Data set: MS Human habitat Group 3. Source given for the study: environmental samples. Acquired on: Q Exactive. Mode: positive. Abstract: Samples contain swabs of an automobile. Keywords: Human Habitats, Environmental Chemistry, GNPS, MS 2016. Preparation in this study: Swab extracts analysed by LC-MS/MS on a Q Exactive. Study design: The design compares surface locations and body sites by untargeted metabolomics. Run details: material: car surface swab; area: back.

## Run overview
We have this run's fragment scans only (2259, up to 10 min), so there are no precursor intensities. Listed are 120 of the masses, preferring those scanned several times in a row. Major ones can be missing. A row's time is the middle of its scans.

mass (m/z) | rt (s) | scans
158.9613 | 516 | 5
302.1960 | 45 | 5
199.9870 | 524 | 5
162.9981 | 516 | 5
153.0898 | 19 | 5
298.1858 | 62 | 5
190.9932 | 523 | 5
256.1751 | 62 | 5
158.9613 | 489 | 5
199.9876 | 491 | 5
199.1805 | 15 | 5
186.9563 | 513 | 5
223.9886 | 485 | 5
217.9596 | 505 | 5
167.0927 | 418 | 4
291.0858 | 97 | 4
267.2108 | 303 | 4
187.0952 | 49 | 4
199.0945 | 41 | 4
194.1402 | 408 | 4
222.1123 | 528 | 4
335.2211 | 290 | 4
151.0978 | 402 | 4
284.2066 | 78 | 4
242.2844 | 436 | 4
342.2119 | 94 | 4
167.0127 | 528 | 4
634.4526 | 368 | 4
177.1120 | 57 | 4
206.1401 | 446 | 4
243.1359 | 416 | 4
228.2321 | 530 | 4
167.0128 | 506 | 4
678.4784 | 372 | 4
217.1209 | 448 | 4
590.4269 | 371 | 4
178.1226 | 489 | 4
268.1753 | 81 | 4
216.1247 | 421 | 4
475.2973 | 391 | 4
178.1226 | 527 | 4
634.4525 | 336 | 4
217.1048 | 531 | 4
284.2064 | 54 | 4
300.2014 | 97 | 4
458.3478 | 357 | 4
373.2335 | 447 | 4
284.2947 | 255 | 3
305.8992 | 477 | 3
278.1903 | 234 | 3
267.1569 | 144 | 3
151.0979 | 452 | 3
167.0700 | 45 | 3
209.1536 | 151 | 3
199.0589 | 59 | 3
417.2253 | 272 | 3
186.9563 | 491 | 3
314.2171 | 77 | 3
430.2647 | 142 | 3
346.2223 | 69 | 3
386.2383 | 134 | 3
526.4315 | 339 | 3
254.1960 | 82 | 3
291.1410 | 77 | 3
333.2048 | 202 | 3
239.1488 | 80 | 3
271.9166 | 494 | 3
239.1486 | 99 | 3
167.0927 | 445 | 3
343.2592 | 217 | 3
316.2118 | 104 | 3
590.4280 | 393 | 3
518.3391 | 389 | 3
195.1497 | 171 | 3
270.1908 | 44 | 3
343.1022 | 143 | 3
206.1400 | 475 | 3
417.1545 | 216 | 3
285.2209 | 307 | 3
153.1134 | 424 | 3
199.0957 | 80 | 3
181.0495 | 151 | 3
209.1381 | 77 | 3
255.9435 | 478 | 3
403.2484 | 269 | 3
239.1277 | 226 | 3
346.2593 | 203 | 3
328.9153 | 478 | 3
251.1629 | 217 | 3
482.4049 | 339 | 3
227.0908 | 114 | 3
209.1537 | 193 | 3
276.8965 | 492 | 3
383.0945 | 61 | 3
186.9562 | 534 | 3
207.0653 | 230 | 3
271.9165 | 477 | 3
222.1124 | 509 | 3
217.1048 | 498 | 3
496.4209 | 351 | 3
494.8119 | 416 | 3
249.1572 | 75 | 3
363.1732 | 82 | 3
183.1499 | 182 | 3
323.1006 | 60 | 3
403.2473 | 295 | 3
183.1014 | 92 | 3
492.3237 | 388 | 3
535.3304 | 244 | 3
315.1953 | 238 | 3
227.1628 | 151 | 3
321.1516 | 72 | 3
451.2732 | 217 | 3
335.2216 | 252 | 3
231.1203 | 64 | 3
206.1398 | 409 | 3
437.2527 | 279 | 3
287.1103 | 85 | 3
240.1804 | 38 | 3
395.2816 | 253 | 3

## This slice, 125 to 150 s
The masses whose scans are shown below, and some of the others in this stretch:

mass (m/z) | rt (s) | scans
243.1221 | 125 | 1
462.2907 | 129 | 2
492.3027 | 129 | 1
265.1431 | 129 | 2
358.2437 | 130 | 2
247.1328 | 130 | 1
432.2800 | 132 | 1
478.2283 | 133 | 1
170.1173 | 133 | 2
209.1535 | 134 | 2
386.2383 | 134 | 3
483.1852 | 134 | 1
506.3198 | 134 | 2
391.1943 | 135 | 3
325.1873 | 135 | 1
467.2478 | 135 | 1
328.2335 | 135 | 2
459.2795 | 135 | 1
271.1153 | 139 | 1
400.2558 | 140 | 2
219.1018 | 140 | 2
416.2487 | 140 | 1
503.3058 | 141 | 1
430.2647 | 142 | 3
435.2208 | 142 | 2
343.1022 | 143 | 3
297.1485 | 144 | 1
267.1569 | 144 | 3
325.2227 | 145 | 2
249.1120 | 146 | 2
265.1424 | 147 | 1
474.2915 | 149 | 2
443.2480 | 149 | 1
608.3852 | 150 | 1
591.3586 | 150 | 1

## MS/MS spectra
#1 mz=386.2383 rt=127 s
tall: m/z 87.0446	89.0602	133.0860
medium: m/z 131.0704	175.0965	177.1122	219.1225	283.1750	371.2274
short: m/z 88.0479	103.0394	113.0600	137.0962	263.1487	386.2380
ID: C16H36NO9+; most likely C16H32O9 as [M+NH4]+. No structure assigned.
Structure candidates for C16H32O9 [M+NH4]+, most likely first:
  COC(=O)CCOCCOCCOCCOCCOCCOCCO: 0.13
  something else: 0.87
Peak assignments:
  386.2380 precursor
  283.1750 C12H27O7+
  177.1122 C8H17O4+
  175.0965 C8H15O4+
  131.0704 C6H11O3+
  103.0394 C4H7O3+
  89.0602 C4H9O2+
  87.0446 C4H7O2+

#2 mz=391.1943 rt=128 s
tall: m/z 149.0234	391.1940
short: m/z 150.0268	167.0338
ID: Comes out with scan 1, and the two masses fit one molecule, C16H32O9, as [M+NH4]+ there and [M+Na]+ here. The ion is then C16H32NaO9+.
Peak assignments:
  391.1940 precursor
  167.0338 C8H7O4+
  149.0234 C8H5O3+

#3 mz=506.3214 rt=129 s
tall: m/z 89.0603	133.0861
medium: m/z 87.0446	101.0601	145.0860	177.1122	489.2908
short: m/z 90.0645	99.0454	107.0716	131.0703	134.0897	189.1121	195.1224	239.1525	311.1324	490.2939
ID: Low-mass fragments fit 101.0601 C5H9O2+, 89.0603 C4H9O2+, 87.0446 C4H7O2+. Tentative formulas, best first: C27H44N3O6+, score 0.14. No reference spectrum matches.

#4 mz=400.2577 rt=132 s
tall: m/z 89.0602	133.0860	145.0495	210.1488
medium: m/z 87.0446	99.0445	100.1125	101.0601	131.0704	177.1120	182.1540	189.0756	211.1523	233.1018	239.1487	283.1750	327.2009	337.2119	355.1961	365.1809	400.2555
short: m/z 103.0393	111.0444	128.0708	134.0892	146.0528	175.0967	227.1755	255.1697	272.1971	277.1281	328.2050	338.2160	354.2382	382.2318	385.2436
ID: Low-mass fragments fit 111.0444 C6H7O2+, 103.0393 C4H7O3+, 101.0601 C5H9O2+, 100.1125 C6H14N+, 99.0445 C5H7O2+, 89.0602 C4H9O2+, 87.0446 C4H7O2+. No confident formula. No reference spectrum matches.

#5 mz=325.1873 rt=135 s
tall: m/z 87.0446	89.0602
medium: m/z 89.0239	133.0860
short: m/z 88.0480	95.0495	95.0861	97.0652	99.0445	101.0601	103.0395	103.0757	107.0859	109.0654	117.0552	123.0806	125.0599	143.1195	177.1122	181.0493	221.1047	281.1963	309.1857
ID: Low-mass fragments fit 89.0602 C4H9O2+, 89.0239 C3H5O3+, 87.0446 C4H7O2+. Tentative formulas, best first: C15H25N4O4+, score 0.39. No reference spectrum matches. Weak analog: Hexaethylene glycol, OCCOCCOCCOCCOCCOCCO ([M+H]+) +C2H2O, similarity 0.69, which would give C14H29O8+.

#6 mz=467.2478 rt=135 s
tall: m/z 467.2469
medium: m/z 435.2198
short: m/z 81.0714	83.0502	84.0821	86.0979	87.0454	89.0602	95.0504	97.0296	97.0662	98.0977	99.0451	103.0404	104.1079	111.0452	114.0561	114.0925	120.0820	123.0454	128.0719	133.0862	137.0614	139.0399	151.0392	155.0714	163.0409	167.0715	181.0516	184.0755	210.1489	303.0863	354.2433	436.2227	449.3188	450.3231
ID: Low-mass fragments fit 89.0602 C4H9O2+. No confident formula. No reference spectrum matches.

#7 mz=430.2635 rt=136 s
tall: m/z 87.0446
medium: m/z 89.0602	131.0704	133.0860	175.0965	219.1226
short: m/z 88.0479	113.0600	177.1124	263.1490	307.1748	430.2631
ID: Best ion formula, uncertain: C18H40NO10+.
Peak assignments:
  430.2631 precursor
  219.1226 C10H19O5+
  177.1124 C8H17O4+
  175.0965 C8H15O4+
  131.0704 C6H11O3+
  113.0600 C6H9O2+
  89.0602 C4H9O2+
  87.0446 C4H7O2+

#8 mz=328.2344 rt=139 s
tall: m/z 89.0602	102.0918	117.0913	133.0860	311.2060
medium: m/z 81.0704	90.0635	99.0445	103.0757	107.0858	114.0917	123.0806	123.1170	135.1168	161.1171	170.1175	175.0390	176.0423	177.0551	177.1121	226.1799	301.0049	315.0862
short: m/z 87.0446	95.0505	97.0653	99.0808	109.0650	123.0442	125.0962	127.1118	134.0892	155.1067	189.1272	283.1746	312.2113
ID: Low-mass fragments fit 135.1168 C10H15+, 123.1170 C9H15+, 114.0917 C6H12NO+, 107.0858 C8H11+, 103.0757 C5H11O2+, 102.0918 C5H12NO+, 99.0808 C6H11O+, 99.0445 C5H7O2+, 97.0653 C6H9O+, 89.0602 C4H9O2+, 87.0446 C4H7O2+, 81.0704 C6H9+. No confident formula. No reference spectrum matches.

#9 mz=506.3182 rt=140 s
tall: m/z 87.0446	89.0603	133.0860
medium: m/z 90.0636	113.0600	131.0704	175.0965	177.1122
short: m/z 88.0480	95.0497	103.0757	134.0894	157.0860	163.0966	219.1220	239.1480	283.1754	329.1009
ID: C21H48NO12+; most likely C21H44O12 as [M+NH4]+. No structure assigned. Likely class: Organooxygen compounds.
Peak assignments:
  283.1754 C12H27O7+
  239.1480 C10H23O6+
  219.1220 C10H19O5+
  177.1122 C8H17O4+
  175.0965 C8H15O4+
  131.0704 C6H11O3+
  113.0600 C6H9O2+
  103.0757 C5H11O2+
  95.0497 C6H7O+
  89.0603 C4H9O2+
  87.0446 C4H7O2+

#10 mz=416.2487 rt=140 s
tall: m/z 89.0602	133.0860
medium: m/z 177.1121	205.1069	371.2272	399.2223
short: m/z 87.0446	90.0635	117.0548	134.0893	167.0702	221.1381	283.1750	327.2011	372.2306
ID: C17H38NO10+; most likely C17H34O10 as [M+NH4]+. No structure assigned.
Structure candidates for C17H34O10 [M+NH4]+, most likely first:
  O=COCCOCCOCCOCCOCCOCCOCCOCCO (in silico): 0.20
  something else: 0.80
Peak assignments:
  399.2223 C17H35O10+ loss of NH3
  371.2272 C16H35O9+ loss of CH3NO
  205.1069 C9H17O5+
  177.1121 C8H17O4+
  167.0702 C9H11O3+
  117.0548 C5H9O3+
  89.0602 C4H9O2+
  87.0446 C4H7O2+

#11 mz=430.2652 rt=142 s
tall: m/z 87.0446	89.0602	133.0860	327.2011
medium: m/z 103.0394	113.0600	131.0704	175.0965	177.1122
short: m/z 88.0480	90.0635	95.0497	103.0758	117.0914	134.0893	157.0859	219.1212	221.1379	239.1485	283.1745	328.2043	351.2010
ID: C18H40NO10+; most likely C18H36O10 as [M+NH4]+. No structure assigned.
Peak assignments:
  351.2010 C16H31O8+
  327.2011 C14H31O8+
  283.1745 C12H27O7+
  177.1122 C8H17O4+
  175.0965 C8H15O4+
  131.0704 C6H11O3+
  113.0600 C6H9O2+
  103.0394 C4H7O3+
  89.0602 C4H9O2+
  87.0446 C4H7O2+

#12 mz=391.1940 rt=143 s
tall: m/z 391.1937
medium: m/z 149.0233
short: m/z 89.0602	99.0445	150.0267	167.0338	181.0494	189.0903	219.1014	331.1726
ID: This mass peaks at the same time as that of scan 1, and together they fit one molecule, C16H32O9, as [M+NH4]+ there and [M+Na]+ here. The ion is then C16H32NaO9+.
Peak assignments:
  391.1937 precursor
  331.1726 C14H28NaO7+ loss of C2H4O2
  219.1014 C13H15O3+
  189.0903 C12H13O2+
  167.0338 C8H7O4+
  149.0233 C8H5O3+
  89.0602 C4H9O2+

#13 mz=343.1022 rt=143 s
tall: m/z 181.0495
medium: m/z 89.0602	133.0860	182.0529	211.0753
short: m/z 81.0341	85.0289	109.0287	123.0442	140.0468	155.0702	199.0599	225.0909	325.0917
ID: [M+H-H2O]+ of C15H20O10; a weak lead is COc1cc(C(=O)OCC2OC(O)C(O)C(O)C2O)cc(OC)c1O or something close to it.
Structure candidates for C15H20O10 [M+H-H2O]+, most likely first:
  COc1cc(C(=O)OCC2OC(O)C(O)C(O)C2O)cc(OC)c1O: 0.38
  Benzoic acid + 1O, 2MeO, O-Hex, COc1cc(C(=O)OC2OC(CO)C(O)C(O)C2O)cc(OC)c1O: 0.06
  something else: 0.56
Peak assignments:
  325.0917 C15H17O8+ loss of H2O
  211.0753 C14H11O2+
  199.0599 C9H11O5+
  181.0495 C9H9O4+
  155.0702 C8H11O3+
  89.0602 C4H9O2+
  85.0289 C4H5O2+
  81.0341 C5H5O+

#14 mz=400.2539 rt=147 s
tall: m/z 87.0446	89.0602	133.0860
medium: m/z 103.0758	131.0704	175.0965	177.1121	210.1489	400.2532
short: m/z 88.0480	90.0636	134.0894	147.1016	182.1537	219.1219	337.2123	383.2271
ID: C17H38NO9+; most likely C17H34O9 as [M+NH4]+. No structure assigned.
Peak assignments:
  400.2532 precursor
  383.2271 C17H35O9+ loss of NH3
  219.1219 C10H19O5+
  210.1489 C12H20NO2+
  177.1121 C8H17O4+
  175.0965 C8H15O4+
  131.0704 C6H11O3+
  103.0758 C5H11O2+
  89.0602 C4H9O2+
  87.0446 C4H7O2+

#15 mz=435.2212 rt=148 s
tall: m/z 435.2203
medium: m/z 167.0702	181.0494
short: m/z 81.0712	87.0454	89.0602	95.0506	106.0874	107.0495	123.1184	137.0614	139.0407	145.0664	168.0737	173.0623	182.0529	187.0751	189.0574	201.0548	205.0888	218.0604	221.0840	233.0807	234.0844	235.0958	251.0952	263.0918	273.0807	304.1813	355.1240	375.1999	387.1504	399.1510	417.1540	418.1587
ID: Appears at about the same time as scan 11, and together they fit one molecule, C18H36O10, as [M+NH4]+ there and [M+Na]+ here. That would make the ion C18H36NaO10+.
Peak assignments:
  435.2203 precursor
  375.1999 C16H32NaO8+ loss of C2H4O2
  273.0807 C8H17O10+
  235.0958 C13H15O4+
  233.0807 C13H13O4+
  201.0548 C12H9O3+
  187.0751 C12H11O2+
  181.0494 C9H9O4+
  167.0702 C9H11O3+
  107.0495 C7H7O+
  89.0602 C4H9O2+

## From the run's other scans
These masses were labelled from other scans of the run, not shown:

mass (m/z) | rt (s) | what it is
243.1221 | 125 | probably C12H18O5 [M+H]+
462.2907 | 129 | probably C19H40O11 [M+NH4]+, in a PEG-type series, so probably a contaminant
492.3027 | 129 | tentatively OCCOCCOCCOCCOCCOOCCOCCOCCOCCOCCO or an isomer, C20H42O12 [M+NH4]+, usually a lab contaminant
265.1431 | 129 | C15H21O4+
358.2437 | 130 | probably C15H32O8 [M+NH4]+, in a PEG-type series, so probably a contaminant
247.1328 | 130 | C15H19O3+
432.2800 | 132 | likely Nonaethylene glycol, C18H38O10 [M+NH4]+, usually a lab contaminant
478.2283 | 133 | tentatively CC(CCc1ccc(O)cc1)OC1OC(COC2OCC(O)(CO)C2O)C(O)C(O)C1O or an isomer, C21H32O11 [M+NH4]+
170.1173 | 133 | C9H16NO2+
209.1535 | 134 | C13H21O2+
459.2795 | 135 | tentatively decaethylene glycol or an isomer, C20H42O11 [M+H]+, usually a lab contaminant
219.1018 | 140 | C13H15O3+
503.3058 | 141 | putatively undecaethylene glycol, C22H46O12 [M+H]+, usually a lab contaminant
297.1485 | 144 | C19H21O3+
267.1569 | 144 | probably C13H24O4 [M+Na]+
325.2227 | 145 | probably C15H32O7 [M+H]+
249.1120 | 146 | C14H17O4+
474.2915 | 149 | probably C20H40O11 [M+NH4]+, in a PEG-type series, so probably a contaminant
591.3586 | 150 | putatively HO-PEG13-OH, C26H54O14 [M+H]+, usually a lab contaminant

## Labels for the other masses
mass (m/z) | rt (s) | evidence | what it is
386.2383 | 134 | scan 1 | probably C16H32O9 [M+NH4]+, in a PEG-type series, so probably a contaminant
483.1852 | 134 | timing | probably [M+Na]+ of the molecule that gives 478.2283 (C21H32O11)
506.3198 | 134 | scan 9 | probably C21H44O12 [M+NH4]+, in a PEG-type series, so probably a contaminant
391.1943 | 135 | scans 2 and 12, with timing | probably [M+Na]+ of the molecule that gives 386.2383 (C16H32O9), in a PEG-type series, so probably a contaminant
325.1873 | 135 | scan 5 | not assigned
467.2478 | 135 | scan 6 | not assigned
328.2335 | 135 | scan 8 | not assigned
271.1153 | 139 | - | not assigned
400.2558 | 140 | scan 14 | probably C17H34O9 [M+NH4]+
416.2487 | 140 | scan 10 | probably C17H34O10 [M+NH4]+, in a PEG-type series, so probably a contaminant
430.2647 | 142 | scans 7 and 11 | probably C18H36O10 [M+NH4]+, in a PEG-type series, so probably a contaminant
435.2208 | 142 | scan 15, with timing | probably [M+Na]+ of the molecule that gives 430.2647 (C18H36O10), in a PEG-type series, so probably a contaminant
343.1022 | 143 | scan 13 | tentatively COc1cc(C(=O)OCC2OC(O)C(O)C(O)C2O)cc(OC)c1O or an isomer, C15H20O10 [M+H-H2O]+
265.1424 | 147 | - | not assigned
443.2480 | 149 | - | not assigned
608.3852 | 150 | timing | probably [M+NH4]+ of the molecule that gives 591.3586 (putatively HO-PEG13-OH), usually a lab contaminant

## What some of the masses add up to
- At 133 s, 2 masses probably come from one molecule, tentatively CC(CCc1ccc(O)cc1)OC1OC(COC2OCC(O)(CO)C2O)C(O)C(O)C1O or an isomer (C21H32O11): 478.2283 [M+NH4]+ and 483.1852 [M+Na]+.
- At 134 s, 2 masses probably come from one molecule, C16H32O9, in a PEG-type series, so probably a contaminant: 386.2383 [M+NH4]+ and 391.1943 [M+Na]+.
- At 142 s, 2 masses probably come from one molecule, C18H36O10, in a PEG-type series, so probably a contaminant: 430.2647 [M+NH4]+ and 435.2208 [M+Na]+.
- At 150 s, 2 masses probably come from one molecule, putatively HO-PEG13-OH (C26H54O14), usually a lab contaminant: 591.3586 [M+H]+ and 608.3852 [M+NH4]+.